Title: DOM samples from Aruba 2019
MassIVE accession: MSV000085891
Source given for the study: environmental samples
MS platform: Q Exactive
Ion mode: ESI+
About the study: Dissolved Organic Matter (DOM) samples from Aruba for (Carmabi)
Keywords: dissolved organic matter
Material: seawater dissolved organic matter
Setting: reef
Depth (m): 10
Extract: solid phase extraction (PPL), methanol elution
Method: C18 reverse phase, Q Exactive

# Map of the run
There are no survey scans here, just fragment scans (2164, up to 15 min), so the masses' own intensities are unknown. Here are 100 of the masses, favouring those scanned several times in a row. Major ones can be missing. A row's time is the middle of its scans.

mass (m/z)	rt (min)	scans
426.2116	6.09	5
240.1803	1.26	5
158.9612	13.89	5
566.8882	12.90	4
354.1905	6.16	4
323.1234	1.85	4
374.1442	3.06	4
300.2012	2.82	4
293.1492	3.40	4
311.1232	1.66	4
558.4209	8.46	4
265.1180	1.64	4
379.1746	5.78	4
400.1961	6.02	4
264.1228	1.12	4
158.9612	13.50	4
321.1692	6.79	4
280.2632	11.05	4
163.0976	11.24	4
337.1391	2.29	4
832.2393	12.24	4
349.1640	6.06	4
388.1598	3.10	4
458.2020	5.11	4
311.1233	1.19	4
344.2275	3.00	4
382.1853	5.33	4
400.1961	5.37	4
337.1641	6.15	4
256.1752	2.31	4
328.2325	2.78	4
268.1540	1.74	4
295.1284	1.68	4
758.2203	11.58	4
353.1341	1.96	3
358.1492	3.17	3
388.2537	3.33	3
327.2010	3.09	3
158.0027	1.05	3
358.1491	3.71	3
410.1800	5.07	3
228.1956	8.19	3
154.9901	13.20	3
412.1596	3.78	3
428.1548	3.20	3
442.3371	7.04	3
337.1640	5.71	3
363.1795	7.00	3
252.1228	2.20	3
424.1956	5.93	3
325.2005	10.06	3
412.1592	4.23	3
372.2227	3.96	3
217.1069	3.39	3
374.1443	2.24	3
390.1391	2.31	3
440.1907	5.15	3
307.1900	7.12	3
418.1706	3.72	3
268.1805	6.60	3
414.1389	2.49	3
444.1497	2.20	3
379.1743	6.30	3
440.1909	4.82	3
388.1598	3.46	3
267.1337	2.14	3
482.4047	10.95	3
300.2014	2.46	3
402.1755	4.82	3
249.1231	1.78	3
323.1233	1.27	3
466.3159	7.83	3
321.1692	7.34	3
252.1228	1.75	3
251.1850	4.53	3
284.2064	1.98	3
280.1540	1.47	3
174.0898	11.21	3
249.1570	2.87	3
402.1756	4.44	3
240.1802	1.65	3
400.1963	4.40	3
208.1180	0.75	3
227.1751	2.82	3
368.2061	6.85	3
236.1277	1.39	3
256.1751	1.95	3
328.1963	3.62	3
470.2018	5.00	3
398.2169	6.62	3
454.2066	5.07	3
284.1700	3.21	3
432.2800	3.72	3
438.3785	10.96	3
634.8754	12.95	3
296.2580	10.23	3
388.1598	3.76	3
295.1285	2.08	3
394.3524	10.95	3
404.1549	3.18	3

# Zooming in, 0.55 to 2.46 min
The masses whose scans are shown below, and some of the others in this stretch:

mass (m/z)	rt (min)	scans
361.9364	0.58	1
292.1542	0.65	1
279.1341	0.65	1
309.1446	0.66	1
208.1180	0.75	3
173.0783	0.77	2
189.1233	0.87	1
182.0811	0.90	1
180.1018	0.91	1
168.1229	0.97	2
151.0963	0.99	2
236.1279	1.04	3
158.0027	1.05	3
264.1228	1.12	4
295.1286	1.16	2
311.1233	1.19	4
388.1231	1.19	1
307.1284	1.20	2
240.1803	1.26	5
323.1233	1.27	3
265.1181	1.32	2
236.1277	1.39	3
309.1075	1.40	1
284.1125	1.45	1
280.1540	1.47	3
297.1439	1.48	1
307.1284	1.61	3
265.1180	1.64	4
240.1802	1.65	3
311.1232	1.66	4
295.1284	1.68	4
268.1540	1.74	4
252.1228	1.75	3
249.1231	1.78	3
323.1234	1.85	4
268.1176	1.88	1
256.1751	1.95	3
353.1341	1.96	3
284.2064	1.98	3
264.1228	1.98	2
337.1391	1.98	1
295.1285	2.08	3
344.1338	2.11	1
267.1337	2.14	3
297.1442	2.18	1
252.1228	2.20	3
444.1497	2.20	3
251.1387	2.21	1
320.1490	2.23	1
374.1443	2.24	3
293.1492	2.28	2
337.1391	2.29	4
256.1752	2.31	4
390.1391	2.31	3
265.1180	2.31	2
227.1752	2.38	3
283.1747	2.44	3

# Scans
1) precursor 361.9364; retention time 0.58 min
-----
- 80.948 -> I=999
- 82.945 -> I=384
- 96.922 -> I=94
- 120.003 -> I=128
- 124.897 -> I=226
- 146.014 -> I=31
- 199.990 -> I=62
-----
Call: Reads as inorganic or metal-containing ion. Estimated probability 0.65.

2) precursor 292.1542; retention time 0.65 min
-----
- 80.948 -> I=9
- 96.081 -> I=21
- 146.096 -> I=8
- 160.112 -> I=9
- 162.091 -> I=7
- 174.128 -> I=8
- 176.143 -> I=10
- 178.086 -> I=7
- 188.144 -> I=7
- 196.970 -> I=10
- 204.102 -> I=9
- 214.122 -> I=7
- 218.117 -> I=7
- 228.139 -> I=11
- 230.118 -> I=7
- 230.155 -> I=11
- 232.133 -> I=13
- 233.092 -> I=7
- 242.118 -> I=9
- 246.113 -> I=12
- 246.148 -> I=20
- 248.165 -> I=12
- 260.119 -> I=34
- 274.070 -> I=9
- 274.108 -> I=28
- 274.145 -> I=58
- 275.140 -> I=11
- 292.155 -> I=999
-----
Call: Assigned product ions: 274.145 C16H20NO3+, 246.148 C15H20NO2+, 96.081 C6H10N+. Composition C16H22NO4+; not identified further. Estimated probability 0.97.

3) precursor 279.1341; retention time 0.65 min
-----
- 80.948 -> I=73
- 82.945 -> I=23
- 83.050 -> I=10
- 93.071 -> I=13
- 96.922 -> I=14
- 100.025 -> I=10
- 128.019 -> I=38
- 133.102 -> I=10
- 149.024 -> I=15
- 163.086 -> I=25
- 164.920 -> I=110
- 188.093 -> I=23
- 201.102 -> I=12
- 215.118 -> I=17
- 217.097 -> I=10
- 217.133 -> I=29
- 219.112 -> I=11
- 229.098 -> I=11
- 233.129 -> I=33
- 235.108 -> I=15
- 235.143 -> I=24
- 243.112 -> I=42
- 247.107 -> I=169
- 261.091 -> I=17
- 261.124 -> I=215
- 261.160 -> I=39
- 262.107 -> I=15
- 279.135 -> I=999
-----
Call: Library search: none. No formula scored well. Mass differences fit H2O to 261.124, CH4O to 247.107, CH2O2 to 233.129.

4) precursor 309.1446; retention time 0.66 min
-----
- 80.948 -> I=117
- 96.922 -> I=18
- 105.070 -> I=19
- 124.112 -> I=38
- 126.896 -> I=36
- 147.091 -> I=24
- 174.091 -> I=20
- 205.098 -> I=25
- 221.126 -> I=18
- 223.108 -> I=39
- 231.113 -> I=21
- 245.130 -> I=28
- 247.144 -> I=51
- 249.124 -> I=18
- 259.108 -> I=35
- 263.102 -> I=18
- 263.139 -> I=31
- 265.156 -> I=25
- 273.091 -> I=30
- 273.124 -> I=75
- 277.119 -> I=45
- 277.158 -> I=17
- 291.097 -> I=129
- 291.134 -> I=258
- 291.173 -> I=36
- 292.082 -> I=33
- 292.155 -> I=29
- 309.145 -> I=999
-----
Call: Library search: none. No formula scored well. Mass differences fit H2O to 291.134, CH4O to 277.119, 2 H2O to 273.124, CH2O2 to 263.139. Low-mass fragments fit 174.091 C11H12NO+, 147.091 C9H11N2+, 124.112 C8H14N+, 105.070 C8H9+.

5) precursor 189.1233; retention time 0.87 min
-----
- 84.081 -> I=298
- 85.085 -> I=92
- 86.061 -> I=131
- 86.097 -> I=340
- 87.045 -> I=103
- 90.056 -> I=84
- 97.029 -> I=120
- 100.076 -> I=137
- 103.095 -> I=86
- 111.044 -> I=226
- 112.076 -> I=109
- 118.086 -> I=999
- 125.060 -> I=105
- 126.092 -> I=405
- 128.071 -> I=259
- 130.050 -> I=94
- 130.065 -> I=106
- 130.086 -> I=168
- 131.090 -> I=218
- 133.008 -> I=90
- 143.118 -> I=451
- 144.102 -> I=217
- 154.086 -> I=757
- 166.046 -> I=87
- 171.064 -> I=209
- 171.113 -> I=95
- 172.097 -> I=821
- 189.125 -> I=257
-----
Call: Fragment formulas: 172.097 C8H14NO3+, 154.086 C8H12NO2+, 118.086 C5H12NO2+. Composition C8H17N2O3+; not identified further. Possibly formed in the source. Estimated probability 1.00.

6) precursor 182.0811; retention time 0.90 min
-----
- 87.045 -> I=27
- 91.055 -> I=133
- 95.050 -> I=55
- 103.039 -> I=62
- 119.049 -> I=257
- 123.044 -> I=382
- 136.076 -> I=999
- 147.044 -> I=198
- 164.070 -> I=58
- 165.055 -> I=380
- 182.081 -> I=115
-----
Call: Composition C9H12NO3+; not identified further. Estimated probability 1.00. Likely class: Carboxylic acids and derivatives.

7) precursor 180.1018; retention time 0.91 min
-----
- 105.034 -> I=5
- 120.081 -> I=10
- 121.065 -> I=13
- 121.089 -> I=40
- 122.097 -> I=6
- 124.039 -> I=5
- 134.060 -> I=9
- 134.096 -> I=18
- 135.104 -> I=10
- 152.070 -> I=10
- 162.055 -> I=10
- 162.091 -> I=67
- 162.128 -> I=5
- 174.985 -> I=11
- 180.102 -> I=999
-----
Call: Fragments: 162.091 C10H12NO+, 134.096 C9H12N+, 121.065 C8H9O+. C10H14NO2+; most likely C10H13NO2 as [M+H]+. No structure assigned. Estimated probability 0.90.
Structure candidates for C10H13NO2 [M+H]+, most likely first: fusaric acid, CCCCc1ccc(C(=O)O)nc1 (10%); 3-(5-ethyl-2-pyridinyl)propanoic acid, CCc1ccc(CCC(=O)O)nc1 (4%); not listed (86%)

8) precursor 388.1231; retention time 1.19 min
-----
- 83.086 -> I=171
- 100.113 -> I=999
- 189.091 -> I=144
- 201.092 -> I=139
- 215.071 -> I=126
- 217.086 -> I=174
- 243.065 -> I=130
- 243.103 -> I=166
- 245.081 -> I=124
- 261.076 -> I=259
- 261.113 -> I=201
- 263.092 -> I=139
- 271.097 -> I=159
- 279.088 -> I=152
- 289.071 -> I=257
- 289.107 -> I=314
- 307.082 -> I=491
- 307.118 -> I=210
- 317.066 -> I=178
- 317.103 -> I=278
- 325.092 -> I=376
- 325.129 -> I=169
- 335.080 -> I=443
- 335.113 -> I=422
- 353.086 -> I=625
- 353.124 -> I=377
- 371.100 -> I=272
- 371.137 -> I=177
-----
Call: Composition C16H22NO10+; not identified further. Estimated probability 0.99.

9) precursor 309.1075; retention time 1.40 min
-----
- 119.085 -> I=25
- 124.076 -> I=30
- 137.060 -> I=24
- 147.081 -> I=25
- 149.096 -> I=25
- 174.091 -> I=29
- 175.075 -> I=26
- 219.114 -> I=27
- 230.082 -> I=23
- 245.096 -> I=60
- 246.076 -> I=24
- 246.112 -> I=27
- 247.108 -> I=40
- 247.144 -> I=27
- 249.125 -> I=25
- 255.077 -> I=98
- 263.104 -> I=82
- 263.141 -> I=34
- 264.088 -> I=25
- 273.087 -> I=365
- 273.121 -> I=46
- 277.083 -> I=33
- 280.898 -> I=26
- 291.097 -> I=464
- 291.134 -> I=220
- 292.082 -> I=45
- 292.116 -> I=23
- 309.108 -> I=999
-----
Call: Composition C14H17N2O6+; not identified further. Estimated probability 1.00.

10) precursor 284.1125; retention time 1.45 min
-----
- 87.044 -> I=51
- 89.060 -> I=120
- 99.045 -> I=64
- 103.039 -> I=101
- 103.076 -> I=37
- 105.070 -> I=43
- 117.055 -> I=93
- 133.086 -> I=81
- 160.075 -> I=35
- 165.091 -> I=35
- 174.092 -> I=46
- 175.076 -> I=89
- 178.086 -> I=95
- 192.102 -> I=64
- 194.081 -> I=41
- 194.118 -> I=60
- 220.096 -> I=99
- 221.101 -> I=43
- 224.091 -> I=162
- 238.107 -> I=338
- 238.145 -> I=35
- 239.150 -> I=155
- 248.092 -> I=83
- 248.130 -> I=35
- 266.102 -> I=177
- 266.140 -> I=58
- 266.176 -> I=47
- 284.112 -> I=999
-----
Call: Fragments: 266.102 C13H16NO5+, 238.107 C12H16NO4+, 178.086 C10H12NO2+, 117.055 C5H9O3+, 103.039 C4H7O3+, 89.060 C4H9O2+. C13H18NO6+; most likely C13H17NO6 as [M+H]+. No structure assigned. Estimated probability 0.92.

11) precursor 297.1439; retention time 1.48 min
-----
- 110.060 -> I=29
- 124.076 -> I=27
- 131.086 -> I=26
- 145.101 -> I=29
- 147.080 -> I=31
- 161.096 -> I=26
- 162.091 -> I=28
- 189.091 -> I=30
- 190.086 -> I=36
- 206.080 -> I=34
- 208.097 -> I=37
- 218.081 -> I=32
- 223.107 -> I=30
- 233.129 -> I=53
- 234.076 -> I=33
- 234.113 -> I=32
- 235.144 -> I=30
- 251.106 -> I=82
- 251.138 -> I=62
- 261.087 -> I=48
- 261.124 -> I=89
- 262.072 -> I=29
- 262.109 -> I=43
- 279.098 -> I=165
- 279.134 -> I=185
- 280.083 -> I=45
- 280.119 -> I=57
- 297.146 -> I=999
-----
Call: Assigned product ions: 280.119 C14H18NO5+, 279.134 C14H19N2O4+, 261.124 C14H17N2O3+. Tentative composition C14H21N2O5+. Estimated probability 0.76.

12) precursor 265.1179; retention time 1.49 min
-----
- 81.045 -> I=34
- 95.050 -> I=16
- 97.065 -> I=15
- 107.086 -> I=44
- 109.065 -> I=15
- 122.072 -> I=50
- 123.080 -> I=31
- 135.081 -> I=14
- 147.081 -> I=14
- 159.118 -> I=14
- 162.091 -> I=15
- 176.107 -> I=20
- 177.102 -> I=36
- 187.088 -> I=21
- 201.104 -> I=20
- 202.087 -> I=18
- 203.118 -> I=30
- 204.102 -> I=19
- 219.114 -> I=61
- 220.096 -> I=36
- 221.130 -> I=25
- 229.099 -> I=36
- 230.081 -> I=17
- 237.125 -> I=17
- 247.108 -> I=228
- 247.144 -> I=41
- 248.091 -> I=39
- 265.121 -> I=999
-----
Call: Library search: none. Tentative formulas, best first: C13H17N2O4+, score 0.95. If right, neutral C13H16N2O4, [M+H]+. Assuming C13H17N2O4+: peaks explained: 247.108 C13H15N2O3+, 219.114 C12H15N2O2+, 107.086 C8H11+. Mass differences fit NH3 to 248.091, H2O to 247.108, CH3NO to 220.096, CH2O2 to 219.114.

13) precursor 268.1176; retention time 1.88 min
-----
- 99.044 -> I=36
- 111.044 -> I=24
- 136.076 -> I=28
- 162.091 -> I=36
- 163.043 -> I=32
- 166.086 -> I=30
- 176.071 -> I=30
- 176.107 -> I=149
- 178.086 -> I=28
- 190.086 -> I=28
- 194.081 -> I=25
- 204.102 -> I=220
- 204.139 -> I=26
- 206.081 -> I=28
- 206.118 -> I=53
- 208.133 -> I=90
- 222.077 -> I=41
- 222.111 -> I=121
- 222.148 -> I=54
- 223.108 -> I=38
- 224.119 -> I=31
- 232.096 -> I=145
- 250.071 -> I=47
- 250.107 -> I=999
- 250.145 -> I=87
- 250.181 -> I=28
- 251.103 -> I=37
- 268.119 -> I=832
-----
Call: C13H18NO5+; most likely C13H17NO5 as [M+H]+. No structure assigned. Estimated probability 0.94.

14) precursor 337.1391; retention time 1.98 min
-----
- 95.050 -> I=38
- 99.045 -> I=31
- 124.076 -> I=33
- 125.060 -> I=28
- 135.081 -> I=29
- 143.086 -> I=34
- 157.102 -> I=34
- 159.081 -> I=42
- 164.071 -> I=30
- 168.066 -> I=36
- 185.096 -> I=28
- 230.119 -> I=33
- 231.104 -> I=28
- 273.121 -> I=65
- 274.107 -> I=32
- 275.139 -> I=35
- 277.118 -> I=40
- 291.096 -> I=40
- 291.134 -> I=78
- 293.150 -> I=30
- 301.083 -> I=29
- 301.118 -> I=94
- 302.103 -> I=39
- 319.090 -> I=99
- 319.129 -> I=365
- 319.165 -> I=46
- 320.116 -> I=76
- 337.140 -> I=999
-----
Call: Assigned ions: 319.129 C16H19N2O5+, 302.103 C16H16NO5+, 301.118 C16H17N2O4+, 291.134 C15H19N2O4+, 277.118 C14H17N2O4+, 159.081 C11H11O+. C16H21N2O6+; most likely C16H20N2O6 as [M+H]+. No structure assigned. Estimated probability 0.76.

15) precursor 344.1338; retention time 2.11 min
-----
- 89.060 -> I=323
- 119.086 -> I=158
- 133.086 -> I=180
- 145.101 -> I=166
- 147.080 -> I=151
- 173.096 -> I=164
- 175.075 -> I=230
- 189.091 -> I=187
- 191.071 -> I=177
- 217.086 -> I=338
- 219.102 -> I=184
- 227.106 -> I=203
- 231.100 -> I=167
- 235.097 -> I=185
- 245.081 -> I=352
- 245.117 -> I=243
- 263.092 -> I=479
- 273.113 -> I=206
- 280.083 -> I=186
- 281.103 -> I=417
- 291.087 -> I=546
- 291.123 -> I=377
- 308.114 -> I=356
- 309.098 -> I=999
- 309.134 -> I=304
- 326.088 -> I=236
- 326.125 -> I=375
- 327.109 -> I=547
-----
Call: Fragment formulas: 309.098 C15H17O7+, 291.087 C15H15O6+, 281.103 C14H17O6+, 263.092 C14H15O5+. Composition C15H22NO8+; not identified further. Estimated probability 1.00.

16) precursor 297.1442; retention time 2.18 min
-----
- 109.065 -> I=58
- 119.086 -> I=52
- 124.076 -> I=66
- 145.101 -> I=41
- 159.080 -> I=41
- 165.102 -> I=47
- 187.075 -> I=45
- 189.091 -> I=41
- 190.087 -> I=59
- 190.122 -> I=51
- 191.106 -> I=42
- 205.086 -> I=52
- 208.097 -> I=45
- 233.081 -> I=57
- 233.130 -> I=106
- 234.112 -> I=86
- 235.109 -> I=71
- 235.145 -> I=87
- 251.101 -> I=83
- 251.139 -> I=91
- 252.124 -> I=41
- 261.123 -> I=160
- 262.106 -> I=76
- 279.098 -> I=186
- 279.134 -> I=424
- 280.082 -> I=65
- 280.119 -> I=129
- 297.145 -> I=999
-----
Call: Fragment formulas: 279.134 C14H19N2O4+, 261.123 C14H17N2O3+. Composition C14H21N2O5+; not identified further. Estimated probability 0.97.

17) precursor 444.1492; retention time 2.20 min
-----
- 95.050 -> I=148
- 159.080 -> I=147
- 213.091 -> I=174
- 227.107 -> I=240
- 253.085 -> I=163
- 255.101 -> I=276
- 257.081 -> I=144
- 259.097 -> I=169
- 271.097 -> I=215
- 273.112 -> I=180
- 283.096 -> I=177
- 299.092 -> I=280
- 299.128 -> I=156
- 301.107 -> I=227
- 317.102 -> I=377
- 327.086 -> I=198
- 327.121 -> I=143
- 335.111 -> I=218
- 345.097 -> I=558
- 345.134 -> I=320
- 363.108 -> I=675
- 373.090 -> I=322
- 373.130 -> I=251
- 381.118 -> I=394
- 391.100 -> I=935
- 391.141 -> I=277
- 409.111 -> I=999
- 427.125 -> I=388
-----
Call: Fragment formulas: 427.125 C19H23O11+, 381.118 C18H21O9+, 363.108 C18H19O8+, 345.097 C18H17O7+. C19H26NO11+; most likely C19H22O11 as [M+NH4]+. No structure assigned. Estimated probability 0.98.

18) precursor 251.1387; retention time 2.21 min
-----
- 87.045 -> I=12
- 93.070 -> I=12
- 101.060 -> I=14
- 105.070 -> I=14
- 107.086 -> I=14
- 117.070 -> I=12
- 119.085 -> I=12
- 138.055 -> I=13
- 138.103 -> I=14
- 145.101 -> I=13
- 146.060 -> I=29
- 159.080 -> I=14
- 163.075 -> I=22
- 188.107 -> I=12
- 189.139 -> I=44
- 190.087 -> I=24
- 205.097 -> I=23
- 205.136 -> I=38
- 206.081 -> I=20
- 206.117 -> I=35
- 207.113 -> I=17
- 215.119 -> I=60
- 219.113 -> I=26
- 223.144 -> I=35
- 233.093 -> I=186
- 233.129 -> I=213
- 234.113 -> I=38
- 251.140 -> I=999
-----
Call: Fragment formulas: 234.113 C13H16NO3+, 233.129 C13H17N2O2+, 223.144 C12H19N2O2+, 215.119 C13H15N2O+, 206.117 C12H16NO2+, 189.139 C12H17N2+. Composition C13H19N2O3+; not identified further. Estimated probability 0.95.

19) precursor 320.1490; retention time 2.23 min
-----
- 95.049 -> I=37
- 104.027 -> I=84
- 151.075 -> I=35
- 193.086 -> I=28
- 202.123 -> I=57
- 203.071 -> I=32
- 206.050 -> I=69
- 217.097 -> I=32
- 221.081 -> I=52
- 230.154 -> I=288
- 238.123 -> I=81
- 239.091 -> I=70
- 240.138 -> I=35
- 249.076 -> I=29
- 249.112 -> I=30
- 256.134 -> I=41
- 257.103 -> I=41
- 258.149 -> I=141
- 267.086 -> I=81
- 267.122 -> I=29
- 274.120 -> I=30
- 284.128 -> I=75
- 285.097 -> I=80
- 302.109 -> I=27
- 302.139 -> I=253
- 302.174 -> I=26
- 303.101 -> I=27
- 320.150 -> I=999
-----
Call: C17H22NO5+; most likely C17H21NO5 as [M+H]+. No structure assigned. Estimated probability 0.84.
Structure candidates for C17H21NO5 [M+H]+, most likely first: C=C1CC(C2CCC3N2C(=O)CCC32CC(C)C(=O)O2)OC1=O (6%); CCC1C2C(CCCN3C(=O)C=CC23O)OC12C=C(C)C(=O)O2 (4%); not listed (90%)

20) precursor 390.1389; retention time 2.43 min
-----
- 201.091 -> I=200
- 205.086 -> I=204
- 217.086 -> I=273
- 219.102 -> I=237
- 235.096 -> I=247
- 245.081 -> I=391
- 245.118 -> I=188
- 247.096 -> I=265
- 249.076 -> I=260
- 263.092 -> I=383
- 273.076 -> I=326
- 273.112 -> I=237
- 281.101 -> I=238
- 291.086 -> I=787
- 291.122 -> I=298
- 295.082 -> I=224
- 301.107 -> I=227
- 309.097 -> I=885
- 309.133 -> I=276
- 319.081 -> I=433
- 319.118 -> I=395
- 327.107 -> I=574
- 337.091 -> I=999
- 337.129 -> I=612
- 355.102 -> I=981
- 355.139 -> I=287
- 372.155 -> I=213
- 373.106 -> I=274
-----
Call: Fragments: 355.102 C16H19O9+, 337.091 C16H17O8+, 309.097 C15H17O7+. C16H24NO10+; most likely C16H20O10 as [M+NH4]+. No structure assigned. Estimated probability 0.98.

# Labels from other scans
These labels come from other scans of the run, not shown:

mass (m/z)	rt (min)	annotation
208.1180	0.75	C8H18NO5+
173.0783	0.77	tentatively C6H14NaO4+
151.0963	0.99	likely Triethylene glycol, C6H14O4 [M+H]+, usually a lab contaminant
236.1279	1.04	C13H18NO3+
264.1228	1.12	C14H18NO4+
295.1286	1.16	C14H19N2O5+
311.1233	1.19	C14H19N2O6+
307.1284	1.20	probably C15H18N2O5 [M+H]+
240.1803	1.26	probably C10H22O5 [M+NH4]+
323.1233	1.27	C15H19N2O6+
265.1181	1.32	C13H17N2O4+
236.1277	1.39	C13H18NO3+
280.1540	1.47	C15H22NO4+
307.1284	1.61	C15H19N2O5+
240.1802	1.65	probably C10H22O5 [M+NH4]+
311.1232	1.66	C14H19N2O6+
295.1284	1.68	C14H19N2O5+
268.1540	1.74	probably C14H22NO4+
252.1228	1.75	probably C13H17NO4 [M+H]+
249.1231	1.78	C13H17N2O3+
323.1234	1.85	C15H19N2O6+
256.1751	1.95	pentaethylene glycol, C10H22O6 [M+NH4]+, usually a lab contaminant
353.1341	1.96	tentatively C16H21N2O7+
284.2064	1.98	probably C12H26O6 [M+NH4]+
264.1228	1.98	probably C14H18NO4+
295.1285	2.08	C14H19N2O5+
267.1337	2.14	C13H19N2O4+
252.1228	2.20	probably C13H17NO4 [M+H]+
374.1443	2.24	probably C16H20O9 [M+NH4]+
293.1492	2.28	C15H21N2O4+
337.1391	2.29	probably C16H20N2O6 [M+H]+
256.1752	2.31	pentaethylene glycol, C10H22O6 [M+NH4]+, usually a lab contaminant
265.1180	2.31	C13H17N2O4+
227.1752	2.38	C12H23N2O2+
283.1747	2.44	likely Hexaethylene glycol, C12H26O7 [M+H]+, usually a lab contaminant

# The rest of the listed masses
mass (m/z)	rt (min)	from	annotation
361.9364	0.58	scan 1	probably an inorganic or metal-containing ion
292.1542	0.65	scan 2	C16H22NO4+
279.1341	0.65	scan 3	unassigned
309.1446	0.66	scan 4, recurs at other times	unassigned (perhaps background, or a peak's tail)
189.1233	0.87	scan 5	C8H17N2O3+
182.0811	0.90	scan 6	C9H12NO3+
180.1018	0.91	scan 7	probably C10H13NO2 [M+H]+
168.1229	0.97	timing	probably [M+NH4]+ of the molecule that gives 151.0963 (likely Triethylene glycol), usually a lab contaminant
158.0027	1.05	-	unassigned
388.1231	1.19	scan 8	C16H22NO10+
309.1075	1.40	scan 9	C14H17N2O6+
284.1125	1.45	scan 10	probably C13H17NO6 [M+H]+
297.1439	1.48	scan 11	tentatively C14H21N2O5+
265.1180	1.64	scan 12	unassigned
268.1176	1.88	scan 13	probably C13H17NO5 [M+H]+
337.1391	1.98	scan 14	probably C16H20N2O6 [M+H]+
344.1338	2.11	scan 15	C15H22NO8+
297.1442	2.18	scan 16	C14H21N2O5+
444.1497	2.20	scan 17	probably C19H22O11 [M+NH4]+
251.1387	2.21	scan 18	C13H19N2O3+
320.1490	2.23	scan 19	probably C17H21NO5 [M+H]+
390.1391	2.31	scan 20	probably C16H20O10 [M+NH4]+

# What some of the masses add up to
- At 0.99 min, 2 masses probably come from one molecule, likely Triethylene glycol (C6H14O4), usually a lab contaminant: 151.0963 [M+H]+ and 168.1229 [M+NH4]+.